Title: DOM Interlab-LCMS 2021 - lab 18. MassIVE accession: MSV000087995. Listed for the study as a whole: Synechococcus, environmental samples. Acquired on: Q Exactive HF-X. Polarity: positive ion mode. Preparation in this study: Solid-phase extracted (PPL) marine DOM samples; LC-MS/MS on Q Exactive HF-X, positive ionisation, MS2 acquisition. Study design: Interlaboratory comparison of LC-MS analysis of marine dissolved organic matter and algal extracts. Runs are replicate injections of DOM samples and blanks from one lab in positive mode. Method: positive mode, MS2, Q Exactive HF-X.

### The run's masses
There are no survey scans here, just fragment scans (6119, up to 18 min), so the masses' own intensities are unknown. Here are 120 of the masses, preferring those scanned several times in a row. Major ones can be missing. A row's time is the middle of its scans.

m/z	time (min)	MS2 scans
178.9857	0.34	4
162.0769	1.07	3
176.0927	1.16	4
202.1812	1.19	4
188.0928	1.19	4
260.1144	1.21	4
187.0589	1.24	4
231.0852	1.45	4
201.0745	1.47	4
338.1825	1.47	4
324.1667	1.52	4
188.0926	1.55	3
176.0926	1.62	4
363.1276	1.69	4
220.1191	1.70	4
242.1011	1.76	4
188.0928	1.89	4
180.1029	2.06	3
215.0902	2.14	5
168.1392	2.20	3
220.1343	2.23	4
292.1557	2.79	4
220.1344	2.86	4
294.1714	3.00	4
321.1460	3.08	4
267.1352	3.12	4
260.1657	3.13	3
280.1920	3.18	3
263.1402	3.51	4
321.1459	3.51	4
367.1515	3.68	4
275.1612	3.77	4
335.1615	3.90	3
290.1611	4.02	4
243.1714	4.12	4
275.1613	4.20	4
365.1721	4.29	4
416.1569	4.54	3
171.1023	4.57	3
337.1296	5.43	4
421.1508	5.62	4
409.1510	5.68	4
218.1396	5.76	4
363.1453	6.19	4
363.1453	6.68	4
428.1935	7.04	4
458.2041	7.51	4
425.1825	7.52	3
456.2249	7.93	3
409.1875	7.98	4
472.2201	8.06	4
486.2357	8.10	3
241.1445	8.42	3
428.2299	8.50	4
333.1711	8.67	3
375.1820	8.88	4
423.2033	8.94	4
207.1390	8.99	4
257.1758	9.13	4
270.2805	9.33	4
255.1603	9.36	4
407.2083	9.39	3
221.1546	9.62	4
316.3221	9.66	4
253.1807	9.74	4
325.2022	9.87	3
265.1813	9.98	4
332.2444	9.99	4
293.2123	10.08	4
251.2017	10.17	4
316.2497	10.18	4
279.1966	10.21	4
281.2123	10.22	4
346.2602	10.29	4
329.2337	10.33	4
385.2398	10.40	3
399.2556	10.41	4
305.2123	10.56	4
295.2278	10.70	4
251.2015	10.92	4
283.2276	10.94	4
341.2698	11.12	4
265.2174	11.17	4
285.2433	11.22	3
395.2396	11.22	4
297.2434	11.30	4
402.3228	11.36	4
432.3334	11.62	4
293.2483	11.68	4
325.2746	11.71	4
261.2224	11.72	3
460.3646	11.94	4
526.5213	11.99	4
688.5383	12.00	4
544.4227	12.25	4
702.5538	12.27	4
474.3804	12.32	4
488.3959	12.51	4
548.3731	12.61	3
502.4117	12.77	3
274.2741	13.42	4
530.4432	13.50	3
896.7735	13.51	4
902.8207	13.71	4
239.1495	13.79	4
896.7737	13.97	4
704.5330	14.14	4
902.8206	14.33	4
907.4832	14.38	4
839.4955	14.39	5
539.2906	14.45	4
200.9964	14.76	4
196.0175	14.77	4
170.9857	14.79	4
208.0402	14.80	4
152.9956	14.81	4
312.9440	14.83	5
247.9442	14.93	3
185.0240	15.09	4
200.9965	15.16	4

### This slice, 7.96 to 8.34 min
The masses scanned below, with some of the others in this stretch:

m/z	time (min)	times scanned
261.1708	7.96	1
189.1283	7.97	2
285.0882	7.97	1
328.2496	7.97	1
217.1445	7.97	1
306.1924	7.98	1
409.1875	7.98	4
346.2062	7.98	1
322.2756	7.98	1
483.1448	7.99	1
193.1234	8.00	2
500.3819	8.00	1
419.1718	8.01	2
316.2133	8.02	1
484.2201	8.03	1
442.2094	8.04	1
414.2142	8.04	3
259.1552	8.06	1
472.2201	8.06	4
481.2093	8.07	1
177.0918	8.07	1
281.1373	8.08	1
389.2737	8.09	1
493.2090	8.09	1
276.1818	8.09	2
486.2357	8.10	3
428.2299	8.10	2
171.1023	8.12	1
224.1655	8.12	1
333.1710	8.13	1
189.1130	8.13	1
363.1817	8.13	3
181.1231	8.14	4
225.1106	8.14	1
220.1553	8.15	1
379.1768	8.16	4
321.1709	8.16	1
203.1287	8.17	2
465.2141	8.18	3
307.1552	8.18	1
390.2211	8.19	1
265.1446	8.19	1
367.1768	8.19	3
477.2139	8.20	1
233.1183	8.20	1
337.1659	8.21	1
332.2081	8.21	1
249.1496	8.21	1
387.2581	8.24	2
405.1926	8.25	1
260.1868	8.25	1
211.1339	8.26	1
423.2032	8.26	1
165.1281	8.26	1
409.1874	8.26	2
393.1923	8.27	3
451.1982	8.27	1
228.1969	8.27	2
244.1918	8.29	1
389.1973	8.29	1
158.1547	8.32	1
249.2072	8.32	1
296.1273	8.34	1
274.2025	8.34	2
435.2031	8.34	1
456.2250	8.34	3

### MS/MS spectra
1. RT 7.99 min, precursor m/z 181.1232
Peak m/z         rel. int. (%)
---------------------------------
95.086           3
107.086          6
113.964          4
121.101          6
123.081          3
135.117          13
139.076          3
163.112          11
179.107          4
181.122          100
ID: Level 3: C11H16O2 | [M+H]+ | Dihydroactinidiolide or isomer | CC1(C)CCCC2(C)OC(=O)C=C12.
Assigned peaks: 95.086 = C7H11+ (C4H6O2 lost); 107.086 = C8H11+ (C3H6O2 lost); 121.101 = C9H13+ (C2H4O2 lost); 123.081 = C8H11O+ (C3H6O lost); 135.117 = C10H15+ (CH2O2 lost); 139.076 = C8H11O2+ (C3H6 lost); 163.112 = C11H15O+ (H2O lost); 181.122 = C11H17O2+ (precursor)

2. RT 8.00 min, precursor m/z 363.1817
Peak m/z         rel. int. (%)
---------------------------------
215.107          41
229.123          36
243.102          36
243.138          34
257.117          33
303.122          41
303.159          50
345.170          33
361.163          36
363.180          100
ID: The ion is C20H27O6+.
Assigned peaks: 215.107 = C14H15O2+ (C6H12O4 lost); 229.123 = C15H17O2+ (C5H10O4 lost); 243.102 = C15H15O3+ (C5H12O3 lost); 243.138 = C16H19O2+ (C4H8O4 lost); 257.117 = C16H17O3+ (C4H10O3 lost); 303.122 = C17H19O5+ (C3H8O lost); 303.159 = C18H23O4+ (C2H4O2 lost); 345.170 = C20H25O5+ (H2O lost); 363.180 = C20H27O6+ (precursor)

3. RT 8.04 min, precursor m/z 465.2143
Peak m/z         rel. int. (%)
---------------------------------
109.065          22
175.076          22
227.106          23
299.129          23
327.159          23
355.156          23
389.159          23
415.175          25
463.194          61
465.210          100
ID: Tentative composition C24H33O9+.
Structure candidates for C24H32O9 [M+H]+, most likely first: 29% CCCC(=O)OC1C(=O)OC2CC3C(C)=CC(=O)C(O)C3(C)C3C4(O)OCC23C1C(C)C4O; 71% none of these
Assigned peaks: 109.065 = C7H9O+; 175.076 = C11H11O2+; 227.106 = C15H15O2+; 299.129 = C18H19O4+ (C6H14O5 lost); 327.159 = C20H23O4+ (C4H10O5 lost); 355.156 = C21H23O5+; 389.159 = C21H25O7+ (C3H8O2 lost); 415.175 = C23H27O7+; 465.210 = C24H33O9+ (precursor)

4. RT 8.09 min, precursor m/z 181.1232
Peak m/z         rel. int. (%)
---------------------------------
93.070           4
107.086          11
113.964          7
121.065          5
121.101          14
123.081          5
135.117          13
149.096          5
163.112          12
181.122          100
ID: The ion is C11H17O2+.
Assigned peaks: 93.070 = C7H9+ (C4H8O2 lost); 107.086 = C8H11+ (C3H6O2 lost); 121.065 = C8H9O+ (C3H8O lost); 121.101 = C9H13+ (C2H4O2 lost); 123.081 = C8H11O+ (C3H6O lost); 135.117 = C10H15+ (CH2O2 lost); 149.096 = C10H13O+ (CH4O lost); 163.112 = C11H15O+ (H2O lost); 181.122 = C11H17O2+ (precursor)

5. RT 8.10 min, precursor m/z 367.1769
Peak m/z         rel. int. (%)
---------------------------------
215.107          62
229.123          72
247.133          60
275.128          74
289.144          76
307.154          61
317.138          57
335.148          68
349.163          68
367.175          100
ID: The ion is C19H27O7+.
Assigned peaks: 215.107 = C14H15O2+ (C5H12O5 lost); 229.123 = C15H17O2+ (C4H10O5 lost); 247.133 = C15H19O3+ (C4H8O4 lost); 275.128 = C16H19O4+ (C3H8O3 lost); 289.144 = C17H21O4+ (C2H6O3 lost); 307.154 = C17H23O5+ (C2H4O2 lost); 317.138 = C18H21O5+; 349.163 = C19H25O6+ (H2O lost); 367.175 = C19H27O7+ (precursor)

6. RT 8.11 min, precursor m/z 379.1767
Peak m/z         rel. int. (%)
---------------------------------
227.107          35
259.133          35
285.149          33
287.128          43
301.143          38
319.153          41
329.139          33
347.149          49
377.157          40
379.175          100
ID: Likely formula C20H26O7 ([M+H]+, ion C20H27O7+).
Structure candidates for C20H26O7 [M+H]+, most likely first: 6% COC1C2OC(=O)C(C2C(C)C)C2C3OC3C3(CC(C(C)=O)C(=O)O3)C12C (in silico); 4% C=C(C)C1(O)OC2CC3(C)OC(=CC3=O)C(C)C(OC)C3OC(=O)C1(C)C23; 90% none of these
Assigned peaks: 227.107 = C15H15O2+ (C5H12O5 lost); 259.133 = C16H19O3+ (C4H8O4 lost); 285.149 = C18H21O3+ (C2H6O4 lost); 287.128 = C17H19O4+ (C3H8O3 lost); 301.143 = C18H21O4+ (C2H6O3 lost); 329.139 = C19H21O5+; 347.149 = C19H23O6+ (CH4O lost); 379.175 = C20H27O7+ (precursor)

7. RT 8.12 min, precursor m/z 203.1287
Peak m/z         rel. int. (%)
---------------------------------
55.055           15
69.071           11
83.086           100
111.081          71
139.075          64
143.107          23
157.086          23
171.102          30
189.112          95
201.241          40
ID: Likely formula C10H18O4 ([M+H]+, ion C10H19O4+).
Structure candidates for C10H18O4 [M+H]+, most likely first: 18% 8-ethoxy-8-oxooctanoic acid, CCOC(=O)CCCCCCC(=O)O; 13% Dimethyl suberate, COC(=O)CCCCCCC(=O)OC; 9% Sebacic acid, O=C(O)CCCCCCCCC(=O)O; 8% COC(=O)CCCCCCCC(=O)O; 52% none of these
Assigned peaks: 55.055 = C4H7+ (C6H12O4 lost); 69.071 = C5H9+ (C5H10O4 lost); 83.086 = C6H11+ (C4H8O4 lost); 111.081 = C7H11O+ (C3H8O3 lost); 139.075 = C8H11O2+; 143.107 = C8H15O2+ (C2H4O2 lost); 157.086 = C8H13O3+ (C2H6O lost); 171.102 = C9H15O3+ (CH4O lost); 189.112 = C9H17O4+ (CH2 lost)

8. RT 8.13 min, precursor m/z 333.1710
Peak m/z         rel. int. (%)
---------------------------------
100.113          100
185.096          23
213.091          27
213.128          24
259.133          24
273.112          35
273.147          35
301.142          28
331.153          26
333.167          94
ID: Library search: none. No formula scored well. Small ions: 100.113 C6H14N+.

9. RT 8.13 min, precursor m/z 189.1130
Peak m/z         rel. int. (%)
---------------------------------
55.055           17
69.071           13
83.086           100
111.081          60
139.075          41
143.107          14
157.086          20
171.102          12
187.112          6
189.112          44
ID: The ion is C9H17O4+.
Assigned peaks: 55.055 = C4H7+ (C5H10O4 lost); 69.071 = C5H9+ (C4H8O4 lost); 83.086 = C6H11+ (C3H6O4 lost); 111.081 = C7H11O+ (C2H6O3 lost); 139.075 = C8H11O2+; 143.107 = C8H15O2+ (CH2O2 lost); 157.086 = C8H13O3+ (CH4O lost); 171.102 = C9H15O3+ (H2O lost); 189.112 = C9H17O4+ (precursor)

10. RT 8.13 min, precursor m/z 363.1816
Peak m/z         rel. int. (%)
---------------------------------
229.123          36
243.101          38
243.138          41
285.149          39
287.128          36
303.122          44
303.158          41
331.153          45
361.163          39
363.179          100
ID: The ion is C20H27O6+.
Assigned peaks: 229.123 = C15H17O2+ (C5H10O4 lost); 243.101 = C15H15O3+ (C5H12O3 lost); 243.138 = C16H19O2+ (C4H8O4 lost); 285.149 = C18H21O3+ (C2H6O3 lost); 287.128 = C17H19O4+ (C3H8O2 lost); 303.122 = C17H19O5+ (C3H8O lost); 303.158 = C18H23O4+ (C2H4O2 lost); 331.153 = C19H23O5+ (CH4O lost); 363.179 = C20H27O6+ (precursor)

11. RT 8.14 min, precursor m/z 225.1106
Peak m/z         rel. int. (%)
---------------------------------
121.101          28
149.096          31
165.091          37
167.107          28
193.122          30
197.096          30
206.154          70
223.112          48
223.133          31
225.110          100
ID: Appears at about the same time as scan 7, and together they fit one molecule, C10H18O4, as [M+H]+ there and [M+Na]+ here. That would make the ion C10H18NaO4+.

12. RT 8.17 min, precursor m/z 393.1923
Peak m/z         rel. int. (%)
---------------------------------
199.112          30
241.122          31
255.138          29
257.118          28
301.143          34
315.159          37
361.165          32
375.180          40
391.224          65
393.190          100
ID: Tentative composition C21H29O7+.
Assigned peaks: 199.112 = C14H15O+ (C7H14O6 lost); 241.122 = C16H17O2+ (C5H12O5 lost); 255.138 = C17H19O2+ (C4H10O5 lost); 257.118 = C16H17O3+ (C5H12O4 lost); 301.143 = C18H21O4+ (C3H8O3 lost); 315.159 = C19H23O4+ (C2H6O3 lost); 361.165 = C20H25O6+ (CH4O lost); 375.180 = C21H27O6+ (H2O lost); 393.190 = C21H29O7+ (precursor)

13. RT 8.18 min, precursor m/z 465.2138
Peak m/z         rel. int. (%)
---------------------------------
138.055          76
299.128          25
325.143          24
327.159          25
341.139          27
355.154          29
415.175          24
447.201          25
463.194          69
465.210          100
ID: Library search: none. No formula scored well.

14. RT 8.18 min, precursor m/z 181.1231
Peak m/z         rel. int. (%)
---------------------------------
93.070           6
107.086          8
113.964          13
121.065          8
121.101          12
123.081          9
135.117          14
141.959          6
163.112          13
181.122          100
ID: [M+H]+ of C11H16O2; best candidate, uncertain: Dihydroactinidiolide, CC1(C)CCCC2(C)OC(=O)C=C12.
Structure candidates for C11H16O2 [M+H]+, most likely first: 61% Dihydroactinidiolide, CC1(C)CCCC2(C)OC(=O)C=C12; 5% CC12CCC(C(=CO)C1=O)C2(C)C; 3% 6,6,8-trimethyl-2-oxabicyclo[3.3.1]non-7-en-3-one, CC1=CC(C)(C)C2CC(=O)OC1C2; 31% none of these
Assigned peaks: 93.070 = C7H9+ (C4H8O2 lost); 107.086 = C8H11+ (C3H6O2 lost); 121.065 = C8H9O+ (C3H8O lost); 121.101 = C9H13+ (C2H4O2 lost); 123.081 = C8H11O+ (C3H6O lost); 135.117 = C10H15+ (CH2O2 lost); 163.112 = C11H15O+ (H2O lost); 181.122 = C11H17O2+ (precursor)

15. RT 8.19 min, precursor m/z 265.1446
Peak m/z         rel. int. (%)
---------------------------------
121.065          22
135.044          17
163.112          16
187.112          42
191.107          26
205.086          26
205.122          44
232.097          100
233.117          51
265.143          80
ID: Likely formula C15H20O4 ([M+H]+, ion C15H21O4+).
Structure candidates for C15H20O4 [M+H]+, most likely first: 6% COC(=O)C1=CC2CC(C)(C)CC23CC(=O)OCC13; 6% CCC12CCC(=O)C(CCC(=O)OC)=C1CCC2=O; 88% none of these
Assigned peaks: 121.065 = C8H9O+ (C7H12O3 lost); 135.044 = C8H7O2+ (C7H14O2 lost); 163.112 = C11H15O+ (C4H6O3 lost); 187.112 = C13H15O+ (C2H6O3 lost); 191.107 = C12H15O2+ (C3H6O2 lost); 205.086 = C12H13O3+ (C3H8O lost); 205.122 = C13H17O2+ (C2H4O2 lost); 233.117 = C14H17O3+ (CH4O lost); 265.143 = C15H21O4+ (precursor)

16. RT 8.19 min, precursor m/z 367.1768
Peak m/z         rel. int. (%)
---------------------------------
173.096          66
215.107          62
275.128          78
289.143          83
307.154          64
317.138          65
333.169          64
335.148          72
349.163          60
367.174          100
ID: The ion is C19H27O7+.
Assigned peaks: 173.096 = C12H13O+ (C7H14O6 lost); 215.107 = C14H15O2+ (C5H12O5 lost); 275.128 = C16H19O4+ (C3H8O3 lost); 289.143 = C17H21O4+ (C2H6O3 lost); 307.154 = C17H23O5+ (C2H4O2 lost); 317.138 = C18H21O5+; 335.148 = C18H23O6+ (CH4O lost); 367.174 = C19H27O7+ (precursor)

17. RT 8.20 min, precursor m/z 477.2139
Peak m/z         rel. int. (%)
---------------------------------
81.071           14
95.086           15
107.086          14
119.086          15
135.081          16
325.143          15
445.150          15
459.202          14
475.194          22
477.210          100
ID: Tentative composition C25H33O9+.
Assigned peaks: 81.071 = C6H9+; 95.086 = C7H11+; 107.086 = C8H11+; 119.086 = C9H11+; 135.081 = C9H11O+; 325.143 = C20H21O4+ (C5H12O5 lost); 459.202 = C25H31O8+ (H2O lost); 477.210 = C25H33O9+ (precursor)

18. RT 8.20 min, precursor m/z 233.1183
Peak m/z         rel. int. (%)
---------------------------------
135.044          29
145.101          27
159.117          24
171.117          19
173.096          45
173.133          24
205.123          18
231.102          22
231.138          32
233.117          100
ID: Likely formula C14H16O3 ([M+H]+, ion C14H17O3+).
Structure candidates for C14H16O3 [M+H]+, most likely first: 43% fraxinellone, CC1=C2C(=O)OC(c3ccoc3)C2(C)CCC1; 57% none of these
Assigned peaks: 135.044 = C8H7O2+ (C6H10O lost); 145.101 = C11H13+ (C3H4O3 lost); 159.117 = C12H15+ (C2H2O3 lost); 171.117 = C13H15+ (CH2O3 lost); 173.096 = C12H13O+ (C2H4O2 lost); 205.123 = C13H17O2+ (CO lost); 233.117 = C14H17O3+ (precursor)

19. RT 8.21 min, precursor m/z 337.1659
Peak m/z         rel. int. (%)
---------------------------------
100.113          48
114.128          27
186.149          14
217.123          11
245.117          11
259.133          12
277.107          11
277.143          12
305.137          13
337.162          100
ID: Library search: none. No formula scored well. Losses from the precursor: C2H4O2 to 277.143. Small ions: 114.128 C7H16N+, 100.113 C6H14N+.

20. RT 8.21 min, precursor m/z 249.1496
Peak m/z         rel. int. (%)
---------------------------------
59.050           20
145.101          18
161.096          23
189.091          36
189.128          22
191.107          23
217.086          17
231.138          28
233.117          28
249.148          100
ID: The ion is C15H21O3+. A better scan would help confirm this.
Assigned peaks: 59.050 = C3H7O+ (C12H14O2 lost); 145.101 = C11H13+ (C4H8O3 lost); 161.096 = C11H13O+ (C4H8O2 lost); 189.091 = C12H13O2+ (C3H8O lost); 189.128 = C13H17O+ (C2H4O2 lost); 191.107 = C12H15O2+ (C3H6O lost); 231.138 = C15H19O2+ (H2O lost); 233.117 = C14H17O3+ (CH4 lost); 249.148 = C15H21O3+ (precursor)

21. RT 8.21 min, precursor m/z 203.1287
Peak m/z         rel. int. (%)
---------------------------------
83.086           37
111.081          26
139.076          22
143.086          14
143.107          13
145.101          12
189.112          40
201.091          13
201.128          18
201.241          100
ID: Likely formula C10H18O4 ([M+H]+, ion C10H19O4+).

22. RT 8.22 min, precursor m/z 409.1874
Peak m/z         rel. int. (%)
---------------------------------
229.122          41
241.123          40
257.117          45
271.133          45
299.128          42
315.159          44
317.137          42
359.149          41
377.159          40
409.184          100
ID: Likely formula C21H28O8 ([M+H]+, ion C21H29O8+).
Assigned peaks: 229.122 = C15H17O2+ (C6H12O6 lost); 241.123 = C16H17O2+ (C5H12O6 lost); 257.117 = C16H17O3+ (C5H12O5 lost); 271.133 = C17H19O3+ (C4H10O5 lost); 299.128 = C18H19O4+; 315.159 = C19H23O4+ (C2H6O4 lost); 359.149 = C20H23O6+; 377.159 = C20H25O7+ (CH4O lost); 409.184 = C21H29O8+ (precursor)

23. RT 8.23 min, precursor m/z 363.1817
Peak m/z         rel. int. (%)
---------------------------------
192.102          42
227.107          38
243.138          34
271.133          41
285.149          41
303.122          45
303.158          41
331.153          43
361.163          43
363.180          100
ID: Likely formula C20H26O6 ([M+H]+, ion C20H27O6+).
Assigned peaks: 227.107 = C15H15O2+ (C5H12O4 lost); 243.138 = C16H19O2+ (C4H8O4 lost); 271.133 = C17H19O3+ (C3H8O3 lost); 285.149 = C18H21O3+ (C2H6O3 lost); 303.122 = C17H19O5+ (C3H8O lost); 303.158 = C18H23O4+ (C2H4O2 lost); 331.153 = C19H23O5+ (CH4O lost); 363.180 = C20H27O6+ (precursor)

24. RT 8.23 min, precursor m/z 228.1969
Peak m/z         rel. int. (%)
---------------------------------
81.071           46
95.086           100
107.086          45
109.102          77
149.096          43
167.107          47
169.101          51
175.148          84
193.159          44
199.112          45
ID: The ion is C13H26NO2+.
Assigned peaks: 81.071 = C6H9+ (C7H17NO2 lost); 95.086 = C7H11+ (C6H15NO2 lost); 107.086 = C8H11+; 109.102 = C8H13+ (C5H13NO2 lost); 175.148 = C13H19+ (2 H2O + NH3 lost); 193.159 = C13H21O+ (H2O + NH3 lost)

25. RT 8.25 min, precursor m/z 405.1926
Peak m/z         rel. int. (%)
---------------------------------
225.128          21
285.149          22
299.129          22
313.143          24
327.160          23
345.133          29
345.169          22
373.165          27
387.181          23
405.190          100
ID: Likely formula C22H28O7 ([M+H]+, ion C22H29O7+).
Structure candidates for C22H28O7 [M+H]+, most likely first: 8% COC(=O)C1CC(OC)C(=O)C2C1(C)CCC1C(=O)OC(c3ccoc3)CC12C; 4% COC1=CC(=O)C2CC3OC(OC)CC4C(C)=C(OC)C(=O)C(C2(C)C1=O)C34C; 88% none of these
Assigned peaks: 225.128 = C16H17O+ (C6H12O6 lost); 285.149 = C18H21O3+ (C4H8O4 lost); 299.129 = C18H19O4+ (C4H10O3 lost); 313.143 = C19H21O4+ (C3H8O3 lost); 327.160 = C20H23O4+ (C2H6O3 lost); 345.133 = C19H21O6+ (C3H8O lost); 345.169 = C20H25O5+ (C2H4O2 lost); 373.165 = C21H25O6+ (CH4O lost); 387.181 = C22H27O6+ (H2O lost); 405.190 = C22H29O7+ (precursor)

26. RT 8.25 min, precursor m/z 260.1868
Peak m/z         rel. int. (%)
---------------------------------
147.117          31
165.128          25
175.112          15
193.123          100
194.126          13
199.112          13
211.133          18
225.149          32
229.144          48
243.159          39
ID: Likely formula C13H22O4 ([M+NH4]+, ion C13H26NO4+).
Assigned peaks: 147.117 = C11H15+; 165.128 = C11H17O+; 175.112 = C12H15O+; 193.123 = C12H17O2+; 211.133 = C12H19O3+; 225.149 = C13H21O3+ (H2O + NH3 lost); 229.144 = C12H21O4+ (CH5N lost); 243.159 = C13H23O4+ (NH3 lost)

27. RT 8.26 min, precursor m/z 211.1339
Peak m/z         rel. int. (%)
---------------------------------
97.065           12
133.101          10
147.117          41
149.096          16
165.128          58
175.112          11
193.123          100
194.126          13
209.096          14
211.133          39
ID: The ion is C12H19O3+.
Assigned peaks: 97.065 = C6H9O+ (C6H10O2 lost); 133.101 = C10H13+ (C2H6O3 lost); 147.117 = C11H15+ (CH2O2 + H2O lost); 149.096 = C10H13O+ (C2H6O2 lost); 165.128 = C11H17O+ (CH2O2 lost); 175.112 = C12H15O+ (2 H2O lost); 193.123 = C12H17O2+ (H2O lost); 211.133 = C12H19O3+ (precursor)

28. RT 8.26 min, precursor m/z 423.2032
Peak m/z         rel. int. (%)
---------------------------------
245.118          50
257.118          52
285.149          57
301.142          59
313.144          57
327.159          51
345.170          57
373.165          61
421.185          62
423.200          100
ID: Tentative composition C22H31O8+.
Assigned peaks: 245.118 = C15H17O3+ (C7H14O5 lost); 257.118 = C16H17O3+ (C6H14O5 lost); 285.149 = C18H21O3+ (C4H10O5 lost); 301.142 = C18H21O4+ (C4H10O4 lost); 313.144 = C19H21O4+; 327.159 = C20H23O4+; 345.170 = C20H25O5+ (C2H6O3 lost); 373.165 = C21H25O6+; 423.200 = C22H31O8+ (precursor)

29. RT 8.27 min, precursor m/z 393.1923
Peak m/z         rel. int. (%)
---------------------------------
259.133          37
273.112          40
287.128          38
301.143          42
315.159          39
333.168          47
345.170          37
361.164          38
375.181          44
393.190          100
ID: Tentative composition C21H29O7+.
Assigned peaks: 259.133 = C16H19O3+ (C5H10O4 lost); 273.112 = C16H17O4+ (C5H12O3 lost); 287.128 = C17H19O4+ (C4H10O3 lost); 301.143 = C18H21O4+ (C3H8O3 lost); 315.159 = C19H23O4+ (C2H6O3 lost); 345.170 = C20H25O5+ (CH4O2 lost); 361.164 = C20H25O6+ (CH4O lost); 375.181 = C21H27O6+ (H2O lost); 393.190 = C21H29O7+ (precursor)

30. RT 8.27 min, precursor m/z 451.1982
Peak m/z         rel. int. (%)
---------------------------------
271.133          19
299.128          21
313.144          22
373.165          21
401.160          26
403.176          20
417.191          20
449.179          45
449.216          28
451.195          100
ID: Likely formula C23H30O9 ([M+H]+, ion C23H31O9+).
Assigned peaks: 271.133 = C17H19O3+ (C6H12O6 lost); 299.128 = C18H19O4+ (C5H12O5 lost); 313.144 = C19H21O4+ (C4H10O5 lost); 373.165 = C21H25O6+ (C2H6O3 lost); 401.160 = C22H25O7+; 403.176 = C22H27O7+ (CH4O2 lost); 451.195 = C23H31O9+ (precursor)

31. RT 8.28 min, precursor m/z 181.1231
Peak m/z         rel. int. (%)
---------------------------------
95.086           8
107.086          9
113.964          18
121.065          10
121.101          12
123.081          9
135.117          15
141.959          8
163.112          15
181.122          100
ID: Likely formula C11H16O2 ([M+H]+, ion C11H17O2+).
Assigned peaks: 95.086 = C7H11+ (C4H6O2 lost); 107.086 = C8H11+ (C3H6O2 lost); 121.065 = C8H9O+ (C3H8O lost); 121.101 = C9H13+ (C2H4O2 lost); 123.081 = C8H11O+ (C3H6O lost); 135.117 = C10H15+ (CH2O2 lost); 163.112 = C11H15O+ (H2O lost); 181.122 = C11H17O2+ (precursor)

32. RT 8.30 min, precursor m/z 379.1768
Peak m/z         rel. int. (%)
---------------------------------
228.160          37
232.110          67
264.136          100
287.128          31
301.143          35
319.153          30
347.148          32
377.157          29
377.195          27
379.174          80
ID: Likely formula C20H26O7 ([M+H]+, ion C20H27O7+).
Assigned peaks: 232.110 = C14H16O3+•; 264.136 = C15H20O4+•; 287.128 = C17H19O4+ (C3H8O3 lost); 301.143 = C18H21O4+ (C2H6O3 lost); 347.148 = C19H23O6+ (CH4O lost); 379.174 = C20H27O7+ (precursor)

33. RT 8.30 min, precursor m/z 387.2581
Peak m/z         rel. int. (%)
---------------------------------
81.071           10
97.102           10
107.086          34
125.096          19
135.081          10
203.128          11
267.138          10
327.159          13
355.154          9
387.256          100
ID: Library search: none. No formula scored well. Small ions: 107.086 C8H11+, 97.102 C7H13+, 81.071 C6H9+.

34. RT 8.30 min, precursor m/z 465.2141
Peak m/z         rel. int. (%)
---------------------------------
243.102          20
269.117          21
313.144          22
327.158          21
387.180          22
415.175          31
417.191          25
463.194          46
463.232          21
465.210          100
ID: Tentative composition C24H33O9+.
Structure candidates for C24H32O9 [M+H]+, most likely first: 11% CC1=CC(=O)C(O)C2(C)C1CC1OC(=O)C(OC(=O)C(C)C)C3C4(C)OCC13C2C(O)C4O; 8% CCCC(=O)OC1C(=O)OC2CC3C(C)=CC(=O)C(O)C3(C)C3C4(O)OCC23C1C(C)C4O; 4% Renillafoulin A, CC(=O)OC1CCC(C)=CC2OC(=O)C(C)C2(O)C(OC(C)=O)C2C(C)(O)C(=O)C=CC12C; 77% none of these
Assigned peaks: 243.102 = C15H15O3+; 269.117 = C17H17O3+ (C7H16O6 lost); 313.144 = C19H21O4+ (C5H12O5 lost); 327.158 = C20H23O4+ (C4H10O5 lost); 387.180 = C22H27O6+ (C2H6O3 lost); 415.175 = C23H27O7+; 417.191 = C23H29O7+ (CH4O2 lost); 465.210 = C24H33O9+ (precursor)

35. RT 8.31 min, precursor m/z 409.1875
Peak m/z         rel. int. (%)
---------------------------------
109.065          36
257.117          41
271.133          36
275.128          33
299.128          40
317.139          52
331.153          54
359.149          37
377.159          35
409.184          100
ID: Tentative composition C21H29O8+.
Assigned peaks: 109.065 = C7H9O+; 257.117 = C16H17O3+ (C5H12O5 lost); 271.133 = C17H19O3+ (C4H10O5 lost); 275.128 = C16H19O4+ (C5H10O4 lost); 299.128 = C18H19O4+; 317.139 = C18H21O5+ (C3H8O3 lost); 331.153 = C19H23O5+ (C2H6O3 lost); 359.149 = C20H23O6+; 377.159 = C20H25O7+ (CH4O lost); 409.184 = C21H29O8+ (precursor)

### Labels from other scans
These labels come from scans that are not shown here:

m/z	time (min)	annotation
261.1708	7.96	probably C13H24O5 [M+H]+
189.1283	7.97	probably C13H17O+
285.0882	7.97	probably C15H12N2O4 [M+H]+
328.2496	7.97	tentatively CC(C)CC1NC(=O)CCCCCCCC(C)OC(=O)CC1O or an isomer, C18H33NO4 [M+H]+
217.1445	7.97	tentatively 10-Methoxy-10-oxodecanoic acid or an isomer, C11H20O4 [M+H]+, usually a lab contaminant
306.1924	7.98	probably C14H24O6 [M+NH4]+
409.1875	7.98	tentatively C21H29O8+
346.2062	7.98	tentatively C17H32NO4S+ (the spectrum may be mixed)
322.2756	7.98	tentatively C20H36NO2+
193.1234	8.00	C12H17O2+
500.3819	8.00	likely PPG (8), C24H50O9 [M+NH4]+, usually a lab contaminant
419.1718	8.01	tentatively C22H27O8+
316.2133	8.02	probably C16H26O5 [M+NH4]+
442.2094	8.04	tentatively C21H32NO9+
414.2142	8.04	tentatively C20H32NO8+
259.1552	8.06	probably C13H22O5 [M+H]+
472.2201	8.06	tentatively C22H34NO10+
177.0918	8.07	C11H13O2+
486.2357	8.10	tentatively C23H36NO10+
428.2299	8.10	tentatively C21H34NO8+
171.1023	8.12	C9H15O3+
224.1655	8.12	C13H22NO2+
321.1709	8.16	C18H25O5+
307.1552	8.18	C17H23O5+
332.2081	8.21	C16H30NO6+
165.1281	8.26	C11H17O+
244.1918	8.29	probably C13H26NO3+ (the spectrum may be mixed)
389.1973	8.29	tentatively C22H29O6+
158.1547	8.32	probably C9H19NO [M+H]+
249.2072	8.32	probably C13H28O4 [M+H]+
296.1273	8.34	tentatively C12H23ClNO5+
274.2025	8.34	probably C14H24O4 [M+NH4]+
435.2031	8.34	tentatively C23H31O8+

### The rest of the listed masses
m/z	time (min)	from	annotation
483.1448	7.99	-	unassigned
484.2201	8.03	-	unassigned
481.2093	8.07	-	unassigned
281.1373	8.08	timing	probably [M+Na]+ of the molecule that gives 259.1552 (C13H22O5)
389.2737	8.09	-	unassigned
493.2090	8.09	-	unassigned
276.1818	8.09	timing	probably [M+NH4]+ of the molecule that gives 259.1552 (C13H22O5)
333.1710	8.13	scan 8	unassigned
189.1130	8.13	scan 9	C9H17O4+
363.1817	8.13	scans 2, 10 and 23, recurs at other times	probably C20H26O6 [M+H]+ (perhaps background, or a peak's tail)
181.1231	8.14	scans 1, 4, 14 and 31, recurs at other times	tentatively Dihydroactinidiolide or an isomer, C11H16O2 [M+H]+ (perhaps background, or a peak's tail)
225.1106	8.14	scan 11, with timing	probably [M+Na]+ of the molecule that gives 203.1287 (C10H18O4)
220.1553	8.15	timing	probably [M+NH4]+ of the molecule that gives 203.1287 (C10H18O4)
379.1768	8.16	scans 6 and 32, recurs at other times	probably C20H26O7 [M+H]+ (perhaps background, or a peak's tail)
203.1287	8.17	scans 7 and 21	probably C10H18O4 [M+H]+
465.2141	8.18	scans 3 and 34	tentatively C24H33O9+
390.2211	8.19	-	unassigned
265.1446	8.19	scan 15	probably C15H20O4 [M+H]+
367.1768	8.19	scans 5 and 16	C19H27O7+
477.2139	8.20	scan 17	tentatively C25H33O9+
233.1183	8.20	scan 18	probably C14H16O3 [M+H]+
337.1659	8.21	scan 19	unassigned
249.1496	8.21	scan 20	probably C15H21O3+
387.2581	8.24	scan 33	unassigned
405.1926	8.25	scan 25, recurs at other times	probably C22H28O7 [M+H]+ (perhaps background, or a peak's tail)
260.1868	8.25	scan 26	probably C13H22O4 [M+NH4]+
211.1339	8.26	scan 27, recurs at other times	C12H19O3+ (perhaps background, or a peak's tail)
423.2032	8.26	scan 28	tentatively C22H31O8+
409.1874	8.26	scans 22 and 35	probably C21H28O8 [M+H]+
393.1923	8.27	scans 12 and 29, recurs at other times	tentatively C21H29O7+ (perhaps background, or a peak's tail)
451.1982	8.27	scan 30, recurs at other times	probably C23H30O9 [M+H]+ (perhaps background, or a peak's tail)
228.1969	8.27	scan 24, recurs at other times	C13H26NO2+ (perhaps background, or a peak's tail)
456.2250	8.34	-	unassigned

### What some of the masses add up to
- At 8.06 min, 3 masses probably come from one molecule, C13H22O5: 259.1552 [M+H]+, 281.1373 [M+Na]+ and 276.1818 [M+NH4]+.
- At 8.17 min, 3 masses probably come from one molecule, C10H18O4: 203.1287 [M+H]+, 225.1106 [M+Na]+ and 220.1553 [M+NH4]+.